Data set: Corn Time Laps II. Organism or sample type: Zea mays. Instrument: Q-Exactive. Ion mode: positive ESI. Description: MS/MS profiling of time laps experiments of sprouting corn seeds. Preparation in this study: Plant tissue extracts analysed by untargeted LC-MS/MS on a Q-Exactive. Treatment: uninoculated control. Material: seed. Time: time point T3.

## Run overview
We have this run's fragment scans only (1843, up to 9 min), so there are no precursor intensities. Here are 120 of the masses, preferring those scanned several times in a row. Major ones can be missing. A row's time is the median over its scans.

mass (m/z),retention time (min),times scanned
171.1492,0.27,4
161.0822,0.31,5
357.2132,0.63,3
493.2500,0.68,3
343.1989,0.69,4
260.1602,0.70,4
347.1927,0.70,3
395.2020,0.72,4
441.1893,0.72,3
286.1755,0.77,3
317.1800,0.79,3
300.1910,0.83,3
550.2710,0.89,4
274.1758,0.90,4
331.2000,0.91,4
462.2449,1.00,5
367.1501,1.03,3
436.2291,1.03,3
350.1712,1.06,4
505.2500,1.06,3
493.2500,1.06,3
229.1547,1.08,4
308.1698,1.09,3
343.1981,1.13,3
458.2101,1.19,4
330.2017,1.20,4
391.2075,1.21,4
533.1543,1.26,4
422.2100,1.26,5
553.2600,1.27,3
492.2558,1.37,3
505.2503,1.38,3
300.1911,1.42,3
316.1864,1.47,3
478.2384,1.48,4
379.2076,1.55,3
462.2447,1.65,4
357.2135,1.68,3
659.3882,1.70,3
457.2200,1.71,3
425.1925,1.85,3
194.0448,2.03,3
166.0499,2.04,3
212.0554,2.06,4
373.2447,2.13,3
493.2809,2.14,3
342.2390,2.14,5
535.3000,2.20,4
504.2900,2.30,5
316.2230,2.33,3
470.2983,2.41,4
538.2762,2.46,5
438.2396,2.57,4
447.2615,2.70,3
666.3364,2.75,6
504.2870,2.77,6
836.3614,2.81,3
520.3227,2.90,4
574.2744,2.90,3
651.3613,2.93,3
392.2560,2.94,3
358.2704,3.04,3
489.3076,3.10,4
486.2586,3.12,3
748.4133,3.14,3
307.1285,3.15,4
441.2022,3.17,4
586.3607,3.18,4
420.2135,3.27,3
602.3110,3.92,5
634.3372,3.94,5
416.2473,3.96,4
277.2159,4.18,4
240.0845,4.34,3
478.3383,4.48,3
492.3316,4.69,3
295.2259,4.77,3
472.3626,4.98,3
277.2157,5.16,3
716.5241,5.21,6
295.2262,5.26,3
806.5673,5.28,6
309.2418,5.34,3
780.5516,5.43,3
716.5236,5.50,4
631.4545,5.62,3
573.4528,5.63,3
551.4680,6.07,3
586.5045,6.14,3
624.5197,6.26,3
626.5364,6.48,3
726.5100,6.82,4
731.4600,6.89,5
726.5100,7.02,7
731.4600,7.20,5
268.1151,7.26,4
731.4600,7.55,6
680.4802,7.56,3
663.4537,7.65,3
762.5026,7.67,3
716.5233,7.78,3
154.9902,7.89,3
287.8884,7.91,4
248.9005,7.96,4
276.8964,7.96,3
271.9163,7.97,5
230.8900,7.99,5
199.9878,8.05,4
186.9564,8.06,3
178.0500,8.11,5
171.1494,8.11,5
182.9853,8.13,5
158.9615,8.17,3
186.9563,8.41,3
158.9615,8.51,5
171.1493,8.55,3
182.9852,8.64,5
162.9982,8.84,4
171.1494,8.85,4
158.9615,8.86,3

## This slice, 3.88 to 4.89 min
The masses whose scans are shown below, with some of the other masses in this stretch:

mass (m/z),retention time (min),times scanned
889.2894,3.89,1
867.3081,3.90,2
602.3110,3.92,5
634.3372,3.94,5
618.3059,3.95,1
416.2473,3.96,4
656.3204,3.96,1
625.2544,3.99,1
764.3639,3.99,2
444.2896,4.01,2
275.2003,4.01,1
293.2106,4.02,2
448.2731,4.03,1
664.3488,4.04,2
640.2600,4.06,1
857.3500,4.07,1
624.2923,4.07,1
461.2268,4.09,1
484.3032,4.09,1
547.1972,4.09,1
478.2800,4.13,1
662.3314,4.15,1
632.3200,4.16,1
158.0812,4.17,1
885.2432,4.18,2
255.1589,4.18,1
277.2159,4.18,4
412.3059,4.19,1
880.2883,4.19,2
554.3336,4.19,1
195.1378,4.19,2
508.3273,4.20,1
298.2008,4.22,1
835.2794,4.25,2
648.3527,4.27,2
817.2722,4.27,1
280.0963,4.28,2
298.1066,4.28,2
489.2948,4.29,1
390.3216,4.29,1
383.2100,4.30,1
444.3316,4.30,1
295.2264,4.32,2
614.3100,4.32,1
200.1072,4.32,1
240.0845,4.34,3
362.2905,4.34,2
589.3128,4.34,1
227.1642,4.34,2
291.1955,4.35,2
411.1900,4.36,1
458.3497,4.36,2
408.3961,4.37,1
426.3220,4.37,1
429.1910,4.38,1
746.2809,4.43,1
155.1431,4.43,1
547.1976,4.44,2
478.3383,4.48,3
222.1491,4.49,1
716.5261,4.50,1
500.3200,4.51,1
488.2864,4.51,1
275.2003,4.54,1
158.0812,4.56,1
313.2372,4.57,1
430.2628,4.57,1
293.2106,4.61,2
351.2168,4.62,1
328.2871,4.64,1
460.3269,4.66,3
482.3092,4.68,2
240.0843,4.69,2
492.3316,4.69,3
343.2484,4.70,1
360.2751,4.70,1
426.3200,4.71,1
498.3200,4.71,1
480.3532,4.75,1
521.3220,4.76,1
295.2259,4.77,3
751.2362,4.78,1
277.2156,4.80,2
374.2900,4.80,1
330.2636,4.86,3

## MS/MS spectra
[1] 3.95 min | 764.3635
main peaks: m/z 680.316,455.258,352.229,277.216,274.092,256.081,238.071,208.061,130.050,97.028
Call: Low-mass fragments fit 130.050 C5H8NO3+.

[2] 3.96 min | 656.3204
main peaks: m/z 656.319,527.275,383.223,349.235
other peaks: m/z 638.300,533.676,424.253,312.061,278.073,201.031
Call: C29H51N3NaO10S+; most likely C29H51N3O10S as [M+Na]+. No structure assigned. This ion alone may not settle the call.
Peaks: 656.319 C29H51N3NaO10S+ (precursor); 527.275 C24H44N2NaO7S+

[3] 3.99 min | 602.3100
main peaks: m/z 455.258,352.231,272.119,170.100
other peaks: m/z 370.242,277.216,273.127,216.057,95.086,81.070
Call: Best ion formula, uncertain: C28H48N3O9S+. Class: Carboxylic acids and derivatives. A better scan would help confirm this.
Peaks: 455.258 C23H39N2O5S+; 352.231 C20H34NO2S+; 277.216 C18H29O2+; 272.119 C18H14N3+; 170.100 C9H16NS+; 95.086 C7H11+; 81.070 C6H9+

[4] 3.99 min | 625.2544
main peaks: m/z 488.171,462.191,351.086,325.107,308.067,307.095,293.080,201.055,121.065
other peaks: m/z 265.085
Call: Likely Grossamide or its isomer, COc1cc(C2Oc3c(OC)cc(C=CC(=O)NCCc4ccc(O)cc4)cc3C2C(=O)NCCc2ccc(O)cc2)ccc1O or a close isomer (C36H36N2O8, [M+H]+). Class: 2-arylbenzofuran flavonoids.
Peaks: 488.171 C28H26NO7+; 462.191 C27H28NO6+; 351.086 C20H15O6+; 325.107 C19H17O5+; 308.067 C18H12O5+•; 307.095 C19H15O4+; 293.080 C18H13O4+; 265.085 C17H13O3+; 201.055 C12H9O3+; 121.065 C8H9O+
Structure candidates for C36H36N2O8 [M+H]+, most likely first: Grossamide or its isomer, COc1cc(C2Oc3c(OC)cc(C=CC(=O)NCCc4ccc(O)cc4)cc3C2C(=O)NCCc2ccc(O)cc2)ccc1O (36%); COc1cc(C=C(C(=O)NCCc2ccc(O)cc2)C(=Cc2ccc(O)c(OC)c2)C(=O)NCCc2ccc(O)cc2)ccc1O (5%); COc1cc(O)cc(C2Oc3c(OC)cc(C=CC(=O)NCCc4ccc(O)cc4)cc3C2C(=O)NCCc2ccc(O)cc2)c1 (3%); something else (56%)

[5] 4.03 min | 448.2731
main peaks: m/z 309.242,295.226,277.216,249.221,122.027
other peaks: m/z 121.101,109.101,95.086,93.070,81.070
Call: Best ion formula, uncertain: C22H42NO6S+.
Peaks: 309.242 C19H33O3+; 295.226 C18H31O3+; 277.216 C18H29O2+; 249.221 C17H29O+; 122.027 C3H8NO2S+; 121.101 C9H13+; 109.101 C8H13+; 95.086 C7H11+; 93.070 C7H9+; 81.070 C6H9+

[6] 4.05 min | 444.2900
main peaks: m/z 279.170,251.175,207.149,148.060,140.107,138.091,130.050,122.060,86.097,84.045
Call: Low-mass fragments fit 130.050 C5H8NO3+, 86.097 C5H12N+, 84.045 C4H6NO+. Commonly read as 86.097 (leucine or isoleucine immonium), 84.045 (glutamate or glutamine fragment), though other structures fit.

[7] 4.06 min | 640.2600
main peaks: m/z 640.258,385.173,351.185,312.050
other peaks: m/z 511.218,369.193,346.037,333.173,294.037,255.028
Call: Mass differences fit C5H7NO3 to 511.218.

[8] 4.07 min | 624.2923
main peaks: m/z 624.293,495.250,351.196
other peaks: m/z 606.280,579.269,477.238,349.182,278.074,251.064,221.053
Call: Best ion formula, uncertain: C28H47N3NaO9S+. Class: Carboxylic acids and derivatives.
Peaks: 624.293 C28H47N3NaO9S+ (precursor); 579.269 C27H44N2NaO8S+; 495.250 C23H40N2NaO6S+; 221.053 C8H10N2NaO4+

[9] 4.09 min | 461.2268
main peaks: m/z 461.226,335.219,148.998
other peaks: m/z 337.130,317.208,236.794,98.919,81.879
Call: Tentative formulas, best first: C24H33N2O7+ 0.11.

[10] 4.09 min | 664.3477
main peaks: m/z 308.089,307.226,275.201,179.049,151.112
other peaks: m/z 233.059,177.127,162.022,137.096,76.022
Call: Tentative formulas, best first: C39H54NO4S2+ 0.15.

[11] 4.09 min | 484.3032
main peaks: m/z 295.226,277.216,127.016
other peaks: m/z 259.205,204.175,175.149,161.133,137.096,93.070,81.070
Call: Low-mass fragments fit 161.133 C12H17+, 93.070 C7H9+, 81.070 C6H9+. Tentative formulas, best first: C22H47NO8P+ 0.40.

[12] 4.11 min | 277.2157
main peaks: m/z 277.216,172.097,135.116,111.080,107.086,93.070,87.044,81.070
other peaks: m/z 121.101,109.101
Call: Ion formula C18H29O2+; adduct and structure open. A better scan would help confirm this.
Peaks: 277.216 C18H29O2+ (precursor); 135.116 C10H15+; 121.101 C9H13+; 111.080 C7H11O+; 109.101 C8H13+; 107.086 C8H11+; 93.070 C7H9+; 87.044 C4H7O2+; 81.070 C6H9+

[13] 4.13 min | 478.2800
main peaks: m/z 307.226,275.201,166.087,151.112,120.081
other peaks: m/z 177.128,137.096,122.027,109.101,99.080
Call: Mass differences fit C8H13NO5 to 275.201. Tentative formulas, best first: C26H40NO7+ 0.73. Under C26H40NO7+: fragments: 307.226 C19H31O3+, 275.201 C18H27O2+, 177.128 C12H17O+, 166.087 C9H12NO2+, 151.112 C10H15O+, 137.096 C9H13O+, 120.081 C8H10N+, 109.101 C8H13+, 99.080 C6H11O+.

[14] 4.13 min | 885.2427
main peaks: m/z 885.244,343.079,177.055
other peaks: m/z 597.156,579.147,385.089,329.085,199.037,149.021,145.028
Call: Tentatively COc1cc(C=CC(=O)OCC2OC(COC(C)=O)(OC3OC(COC(C)=O)C(O)C(OC(C)=O)C3OC(C)=O)C(OC(=O)C=Cc3ccc(O)c(OC)c3)C2O)ccc1O or a related isomer (C40H46O21, [M+Na]+). Class: Carboxylic acids and derivatives.
Peaks: 885.244 C40H46NaO21+ (precursor); 597.156 C28H30NaO13+; 385.089 C18H18NaO8+; 343.079 C16H16NaO7+; 199.037 C10H8NaO3+; 177.055 C10H9O3+; 149.021 C6H6NaO3+; 145.028 C9H5O2+

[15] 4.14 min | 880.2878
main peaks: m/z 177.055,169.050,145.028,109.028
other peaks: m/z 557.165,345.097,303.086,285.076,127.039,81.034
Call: Comes out with scan 14, and together they fit one molecule, C40H46O21, as [M+Na]+ there and [M+NH4]+ here. Tentatively COc1cc(C=CC(=O)OCC2OC(COC(C)=O)(OC3OC(COC(C)=O)C(O)C(OC(C)=O)C3OC(C)=O)C(OC(=O)C=Cc3ccc(O)c(OC)c3)C2O)ccc1O or a related isomer (C40H46O21, [M+NH4]+).
Peaks: 345.097 C18H17O7+; 303.086 C16H15O6+; 177.055 C10H9O3+; 169.050 C8H9O4+; 145.028 C9H5O2+; 127.039 C6H7O3+; 109.028 C6H5O2+

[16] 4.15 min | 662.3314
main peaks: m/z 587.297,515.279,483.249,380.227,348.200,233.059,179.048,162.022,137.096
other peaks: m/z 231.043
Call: Best ion formula, uncertain: C30H52N3O11S+.
Peaks: 587.297 C28H47N2O9S+; 515.279 C25H43N2O7S+; 483.249 C27H35N2O6+; 348.200 C20H30NO2S+; 162.022 C5H8NO3S+; 137.096 C9H13O+

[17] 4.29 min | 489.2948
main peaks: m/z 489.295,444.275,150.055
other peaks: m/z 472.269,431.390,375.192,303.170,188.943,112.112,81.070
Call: Ion formula C27H41N2O6+; adduct and structure open.
Peaks: 489.295 C27H41N2O6+ (precursor); 472.269 C27H38NO6+; 444.275 C26H38NO5+; 375.192 C20H27N2O5+; 303.170 C17H23N2O3+; 150.055 C8H8NO2+; 112.112 C7H14N+; 81.070 C6H9+

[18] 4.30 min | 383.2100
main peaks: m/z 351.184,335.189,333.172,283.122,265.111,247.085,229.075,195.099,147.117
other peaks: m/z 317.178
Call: Mass differences fit CH4O to 351.184. Low-mass fragments fit 147.117 C11H15+.

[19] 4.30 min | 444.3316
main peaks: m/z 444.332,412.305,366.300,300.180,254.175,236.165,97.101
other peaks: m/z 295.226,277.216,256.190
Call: C24H46NO6+; most likely C24H45NO6 as [M+H]+. No structure assigned.
Peaks: 444.332 C24H46NO6+ (precursor); 412.305 C23H42NO5+; 366.300 C22H40NO3+; 300.180 C15H26NO5+; 295.226 C18H31O3+; 256.190 C14H26NO3+; 254.175 C14H24NO3+; 236.165 C14H22NO2+; 97.101 C7H13+

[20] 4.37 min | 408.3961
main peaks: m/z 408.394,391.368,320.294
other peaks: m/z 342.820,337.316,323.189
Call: C25H50N3O+; most likely C25H49N3O as [M+H]+. No structure assigned.
Peaks: 408.394 C25H50N3O+ (precursor); 391.368 C25H47N2O+; 320.294 C21H38NO+

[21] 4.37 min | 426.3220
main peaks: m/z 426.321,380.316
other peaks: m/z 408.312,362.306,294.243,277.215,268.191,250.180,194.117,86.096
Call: C24H44NO5+; most likely C24H43NO5 as [M+H]+. No structure assigned.
Peaks: 426.321 C24H44NO5+ (precursor); 408.312 C24H42NO4+; 380.316 C23H42NO3+; 362.306 C23H40NO2+; 294.243 C18H32NO2+; 277.215 C18H29O2+; 268.191 C15H26NO3+; 250.180 C15H24NO2+; 194.117 C11H16NO2+; 86.096 C5H12N+

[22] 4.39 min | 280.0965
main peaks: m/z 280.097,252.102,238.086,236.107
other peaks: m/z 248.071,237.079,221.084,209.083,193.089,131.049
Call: Best ion formula, uncertain: C17H14NO3+.
Peaks: 280.097 C17H14NO3+ (precursor); 252.102 C16H14NO2+; 248.071 C16H10NO2+; 238.086 C15H12NO2+; 236.107 C16H14NO+

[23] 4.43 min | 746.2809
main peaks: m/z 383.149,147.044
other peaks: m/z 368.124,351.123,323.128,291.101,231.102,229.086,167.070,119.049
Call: C40H44NO13+; most likely C40H40O13 as [M+NH4]+. No structure assigned.
Peaks: 383.149 C22H23O6+; 351.123 C21H19O5+; 323.128 C20H19O4+; 291.101 C19H15O3+; 231.102 C14H15O3+; 229.086 C14H13O3+; 167.070 C9H11O3+; 147.044 C9H7O2+; 119.049 C8H7O+

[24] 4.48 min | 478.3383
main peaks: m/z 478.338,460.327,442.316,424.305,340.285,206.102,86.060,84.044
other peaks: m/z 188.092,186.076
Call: C24H48NO8+; most likely C24H47NO8 as [M+H]+. No structure assigned.
Peaks: 478.338 C24H48NO8+ (precursor); 460.327 C24H46NO7+; 442.316 C24H44NO6+; 424.305 C24H42NO5+; 340.285 C20H38NO3+; 206.102 C8H16NO5+; 188.092 C8H14NO4+; 186.076 C8H12NO4+; 86.060 C4H8NO+; 84.044 C4H6NO+

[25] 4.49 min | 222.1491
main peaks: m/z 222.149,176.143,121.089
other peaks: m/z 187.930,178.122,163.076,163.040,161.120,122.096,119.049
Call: Ion formula C13H20NO2+; adduct and structure open. Class: Carboxylic acids and derivatives.
Peaks: 222.149 C13H20NO2+ (precursor); 176.143 C12H18N+; 122.096 C8H12N+; 121.089 C8H11N+•

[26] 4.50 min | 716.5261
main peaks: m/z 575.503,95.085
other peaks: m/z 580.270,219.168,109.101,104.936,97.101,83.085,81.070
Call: phosphatidylethanolamine; PE 34:2; C39H74NO8P; [M+H]+.
Peaks: 575.503 C37H67O4+; 109.101 C8H13+; 97.101 C7H13+; 95.085 C7H11+; 83.085 C6H11+; 81.070 C6H9+

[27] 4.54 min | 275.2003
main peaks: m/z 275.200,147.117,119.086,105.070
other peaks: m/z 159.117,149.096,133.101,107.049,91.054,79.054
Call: Ion formula C18H27O2+; adduct and structure open.
Peaks: 275.200 C18H27O2+ (precursor); 159.117 C12H15+; 149.096 C10H13O+; 147.117 C11H15+; 133.101 C10H13+; 119.086 C9H11+; 107.049 C7H7O+; 105.070 C8H9+; 91.054 C7H7+; 79.054 C6H7+

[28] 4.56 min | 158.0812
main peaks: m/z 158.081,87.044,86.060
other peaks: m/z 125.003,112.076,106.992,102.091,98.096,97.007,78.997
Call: Best ion formula, uncertain: C7H12NO3+.
Peaks: 158.081 C7H12NO3+ (precursor); 112.076 C6H10NO+; 102.091 C5H12NO+; 87.044 C4H7O2+; 86.060 C4H8NO+

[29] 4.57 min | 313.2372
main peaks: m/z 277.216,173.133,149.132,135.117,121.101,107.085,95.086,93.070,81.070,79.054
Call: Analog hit: PGE1 alcohol | CCCCCC(O)C=CC1C(O)CC(=O)C1CCCCCCCO | [M+H]+ | delta -28.0313 | -C2H4. Formula C18H32O4, [M+H]+. The formula is firmer than the structure.
Peaks: 277.216 C18H29O2+; 149.132 C11H17+; 135.117 C10H15+; 121.101 C9H13+; 107.085 C8H11+; 95.086 C7H11+; 93.070 C7H9+; 81.070 C6H9+; 79.054 C6H7+

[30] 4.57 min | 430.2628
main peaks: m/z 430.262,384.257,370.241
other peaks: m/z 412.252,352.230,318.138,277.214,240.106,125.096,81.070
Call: C22H40NO5S+; most likely C22H39NO5S as [M+H]+. No structure assigned.
Peaks: 430.262 C22H40NO5S+ (precursor); 412.252 C22H38NO4S+; 384.257 C21H38NO3S+; 370.241 C20H36NO3S+; 352.230 C20H34NO2S+; 318.138 C14H24NO5S+; 240.106 C12H18NO2S+; 125.096 C8H13O+; 81.070 C6H9+

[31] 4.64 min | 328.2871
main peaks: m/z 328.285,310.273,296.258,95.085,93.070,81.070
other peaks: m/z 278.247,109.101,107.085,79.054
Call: Ion formula C19H38NO3+; adduct and structure open.
Peaks: 328.285 C19H38NO3+ (precursor); 310.273 C19H36NO2+; 296.258 C18H34NO2+; 278.247 C18H32NO+; 109.101 C8H13+; 107.085 C8H11+; 95.085 C7H11+; 93.070 C7H9+; 81.070 C6H9+; 79.054 C6H7+
Structure candidates for C19H37NO3 [M+H]+, most likely first: methyl 12-(5-hydroxy-6-methylpiperidin-2-yl)dodecanoate, COC(=O)CCCCCCCCCCCC1CCC(O)C(C)N1 (8%); CCCCCCC(O)CC1NC1CCCCCCCC(=O)OC (3%); something else (89%)

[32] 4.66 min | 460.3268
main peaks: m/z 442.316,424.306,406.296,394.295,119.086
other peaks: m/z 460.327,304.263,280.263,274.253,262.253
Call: C24H46NO7+; most likely C24H45NO7 as [M+H]+. No structure assigned.
Peaks: 460.327 C24H46NO7+ (precursor); 442.316 C24H44NO6+; 424.306 C24H42NO5+; 406.296 C24H40NO4+; 394.295 C23H40NO4+; 280.263 C18H34NO+; 262.253 C18H32N+; 119.086 C9H11+

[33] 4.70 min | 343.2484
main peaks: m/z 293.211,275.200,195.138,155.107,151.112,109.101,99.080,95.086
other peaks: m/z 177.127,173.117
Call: Tentatively the lipid FA 18:2;O3 methyl ester (C19H34O5, [M+H]+).
Peaks: 293.211 C18H29O3+; 275.200 C18H27O2+; 195.138 C12H19O2+; 177.127 C12H17O+; 173.117 C9H17O3+; 155.107 C9H15O2+; 151.112 C10H15O+; 109.101 C8H13+; 99.080 C6H11O+; 95.086 C7H11+

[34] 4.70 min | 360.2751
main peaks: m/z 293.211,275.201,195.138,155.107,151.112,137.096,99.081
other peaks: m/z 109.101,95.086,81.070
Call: Comes out with scan 33, and the two masses fit one molecule, C19H34O5, as [M+H]+ there and [M+NH4]+ here. That would make the ion C19H38NO5+.
Peaks: 293.211 C18H29O3+; 275.201 C18H27O2+; 195.138 C12H19O2+; 155.107 C9H15O2+; 151.112 C10H15O+; 137.096 C9H13O+; 109.101 C8H13+; 99.081 C6H11O+; 95.086 C7H11+; 81.070 C6H9+

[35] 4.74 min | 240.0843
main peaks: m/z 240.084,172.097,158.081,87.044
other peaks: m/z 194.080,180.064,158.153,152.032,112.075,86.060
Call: C9H15NNaO5+; most likely C9H15NO5 as [M+Na]+. No structure assigned. This ion alone may not settle the call.
Peaks: 240.084 C9H15NNaO5+ (precursor); 172.097 C8H14NO3+; 158.081 C7H12NO3+; 87.044 C4H7O2+

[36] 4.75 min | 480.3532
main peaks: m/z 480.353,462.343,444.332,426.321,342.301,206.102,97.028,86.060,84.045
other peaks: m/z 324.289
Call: C24H50NO8+; most likely C24H49NO8 as [M+H]+. No structure assigned.
Peaks: 480.353 C24H50NO8+ (precursor); 462.343 C24H48NO7+; 444.332 C24H46NO6+; 426.321 C24H44NO5+; 342.301 C20H40NO3+; 206.102 C8H16NO5+; 97.028 C5H5O2+; 86.060 C4H8NO+; 84.045 C4H6NO+

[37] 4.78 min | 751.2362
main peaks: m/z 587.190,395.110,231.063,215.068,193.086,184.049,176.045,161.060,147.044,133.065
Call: C40H40NaO13+; most likely C40H40O13 as [M+Na]+. No structure assigned.
Peaks: 395.110 C20H20NaO7+; 231.063 C11H12NaO4+; 215.068 C11H12NaO3+; 193.086 C11H13O3+; 184.049 C10H9NaO2+•; 176.045 C8H9NaO3+•; 161.060 C10H9O2+; 147.044 C9H7O2+; 133.065 C9H9O+

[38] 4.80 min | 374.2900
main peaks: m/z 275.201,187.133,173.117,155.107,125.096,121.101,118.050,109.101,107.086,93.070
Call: C20H40NO5+; most likely C20H36O5 as [M+NH4]+. No structure assigned.
Peaks: 275.201 C18H27O2+; 187.133 C10H19O3+; 173.117 C9H17O3+; 155.107 C9H15O2+; 125.096 C8H13O+; 121.101 C9H13+; 109.101 C8H13+; 107.086 C8H11+; 93.070 C7H9+

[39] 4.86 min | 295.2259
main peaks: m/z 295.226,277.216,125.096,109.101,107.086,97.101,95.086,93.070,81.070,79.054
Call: Ion formula C18H31O3+; adduct and structure open.
Peaks: 295.226 C18H31O3+ (precursor); 277.216 C18H29O2+; 125.096 C8H13O+; 109.101 C8H13+; 107.086 C8H11+; 97.101 C7H13+; 95.086 C7H11+; 93.070 C7H9+; 81.070 C6H9+; 79.054 C6H7+

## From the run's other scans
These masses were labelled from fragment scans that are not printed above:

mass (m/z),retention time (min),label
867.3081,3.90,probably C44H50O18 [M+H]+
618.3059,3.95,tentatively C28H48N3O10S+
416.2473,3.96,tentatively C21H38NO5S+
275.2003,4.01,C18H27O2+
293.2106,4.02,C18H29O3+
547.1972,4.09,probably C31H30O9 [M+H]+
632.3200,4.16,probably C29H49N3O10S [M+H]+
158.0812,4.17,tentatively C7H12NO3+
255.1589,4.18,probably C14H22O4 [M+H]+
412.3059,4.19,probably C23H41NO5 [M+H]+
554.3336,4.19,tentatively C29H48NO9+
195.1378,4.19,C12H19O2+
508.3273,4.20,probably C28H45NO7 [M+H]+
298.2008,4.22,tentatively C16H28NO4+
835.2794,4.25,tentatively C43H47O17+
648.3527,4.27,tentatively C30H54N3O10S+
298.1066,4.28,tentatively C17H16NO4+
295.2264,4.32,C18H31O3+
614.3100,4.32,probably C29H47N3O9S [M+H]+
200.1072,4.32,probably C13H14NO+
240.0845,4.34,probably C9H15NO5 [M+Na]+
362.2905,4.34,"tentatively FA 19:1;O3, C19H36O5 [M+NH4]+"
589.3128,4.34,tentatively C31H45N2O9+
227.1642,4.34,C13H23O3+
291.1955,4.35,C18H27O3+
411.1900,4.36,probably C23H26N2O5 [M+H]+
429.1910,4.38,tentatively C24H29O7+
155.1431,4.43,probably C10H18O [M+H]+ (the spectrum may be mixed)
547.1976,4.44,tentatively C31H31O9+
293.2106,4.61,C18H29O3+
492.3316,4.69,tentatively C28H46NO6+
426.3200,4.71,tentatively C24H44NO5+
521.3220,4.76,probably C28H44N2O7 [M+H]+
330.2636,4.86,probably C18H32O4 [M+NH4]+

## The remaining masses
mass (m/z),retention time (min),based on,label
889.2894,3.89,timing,probably [M+Na]+ of the molecule that gives 867.3081 (C44H50O18)
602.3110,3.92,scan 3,tentatively C28H48N3O9S+
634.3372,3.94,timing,probably [M+H]+ of the molecule that gives 656.3204 (C29H51N3O10S)
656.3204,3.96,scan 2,probably C29H51N3O10S [M+Na]+
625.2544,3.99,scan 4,"likely Grossamide or its isomer, C36H36N2O8 [M+H]+"
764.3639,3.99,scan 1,unknown
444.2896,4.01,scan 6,unknown
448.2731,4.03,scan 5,tentatively C22H42NO6S+
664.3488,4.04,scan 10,unknown
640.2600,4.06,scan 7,unknown
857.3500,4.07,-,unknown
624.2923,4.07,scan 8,tentatively C28H47N3NaO9S+
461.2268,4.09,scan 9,unknown
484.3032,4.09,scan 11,unknown
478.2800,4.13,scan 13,unknown
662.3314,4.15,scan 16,tentatively C30H52N3O11S+
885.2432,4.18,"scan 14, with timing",probably [M+Na]+ of the molecule that gives 880.2883 (C40H46O21)
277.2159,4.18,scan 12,probably C18H29O2+
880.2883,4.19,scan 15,"tentatively COc1cc(C=CC(=O)OCC2OC(COC(C)=O)(OC3OC(COC(C)=O)C(O)C(OC(C)=O)C3OC(C)=O)C(OC(=O)C=Cc3ccc(O)c(OC)c3)C2O)ccc1O or an isomer, C40H46O21 [M+NH4]+"
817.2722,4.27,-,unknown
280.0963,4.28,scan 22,tentatively C17H14NO3+
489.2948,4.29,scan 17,C27H41N2O6+
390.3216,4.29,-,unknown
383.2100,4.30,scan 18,unknown
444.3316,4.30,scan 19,probably C24H45NO6 [M+H]+
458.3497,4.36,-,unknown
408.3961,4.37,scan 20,probably C25H49N3O [M+H]+
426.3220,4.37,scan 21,probably C24H43NO5 [M+H]+
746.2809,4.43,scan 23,probably C40H40O13 [M+NH4]+
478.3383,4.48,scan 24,probably C24H47NO8 [M+H]+
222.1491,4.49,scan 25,C13H20NO2+
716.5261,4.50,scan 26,"PE 34:2, C39H74NO8P [M+H]+"
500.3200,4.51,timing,probably [M+Na]+ of the molecule that gives 478.3383 (C24H47NO8)
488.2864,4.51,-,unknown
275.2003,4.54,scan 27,C18H27O2+
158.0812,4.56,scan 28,tentatively C7H12NO3+
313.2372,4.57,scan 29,probably C18H32O4 [M+H]+
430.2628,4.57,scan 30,probably C22H39NO5S [M+H]+
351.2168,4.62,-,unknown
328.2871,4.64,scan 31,C19H38NO3+
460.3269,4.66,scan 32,probably C24H45NO7 [M+H]+
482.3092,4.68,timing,probably [M+Na]+ of the molecule that gives 460.3269 (C24H45NO7)
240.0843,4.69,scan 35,probably C9H15NO5 [M+Na]+
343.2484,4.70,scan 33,"tentatively FA 18:2;O3 methyl ester, C19H34O5 [M+H]+"
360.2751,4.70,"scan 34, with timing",probably [M+NH4]+ of the molecule that gives 343.2484 (tentatively FA 18:2;O3 methyl ester)
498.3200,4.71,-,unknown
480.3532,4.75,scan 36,probably C24H49NO8 [M+H]+
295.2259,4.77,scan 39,C18H31O3+
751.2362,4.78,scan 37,probably C40H40O13 [M+Na]+
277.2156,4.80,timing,probably [M+H-2H2O]+ of the molecule that gives 330.2636 (C18H32O4)
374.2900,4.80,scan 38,probably C20H36O5 [M+NH4]+

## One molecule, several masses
- At 3.90 min, 2 masses probably come from one molecule, C44H50O18: 867.3081 [M+H]+ and 889.2894 [M+Na]+.
- At 3.96 min, 2 masses probably come from one molecule, C29H51N3O10S: 656.3204 [M+Na]+ and 634.3372 [M+H]+.
- At 4.19 min, 2 masses probably come from one molecule, tentatively COc1cc(C=CC(=O)OCC2OC(COC(C)=O)(OC3OC(COC(C)=O)C(O)C(OC(C)=O)C3OC(C)=O)C(OC(=O)C=Cc3ccc(O)c(OC)c3)C2O)ccc1O or an isomer (C40H46O21): 880.2883 [M+NH4]+ and 885.2432 [M+Na]+.
- At 4.48 min, 2 masses probably come from one molecule, C24H47NO8: 478.3383 [M+H]+ and 500.3200 [M+Na]+.
- At 4.66 min, 2 masses probably come from one molecule, C24H45NO7: 460.3269 [M+H]+ and 482.3092 [M+Na]+.
- At 4.70 min, 2 masses probably come from one molecule, tentatively FA 18:2;O3 methyl ester (C19H34O5): 343.2484 [M+H]+ and 360.2751 [M+NH4]+.
- At 4.86 min, 2 masses probably come from one molecule, C18H32O4: 330.2636 [M+NH4]+ and 277.2156 [M+H-2H2O]+.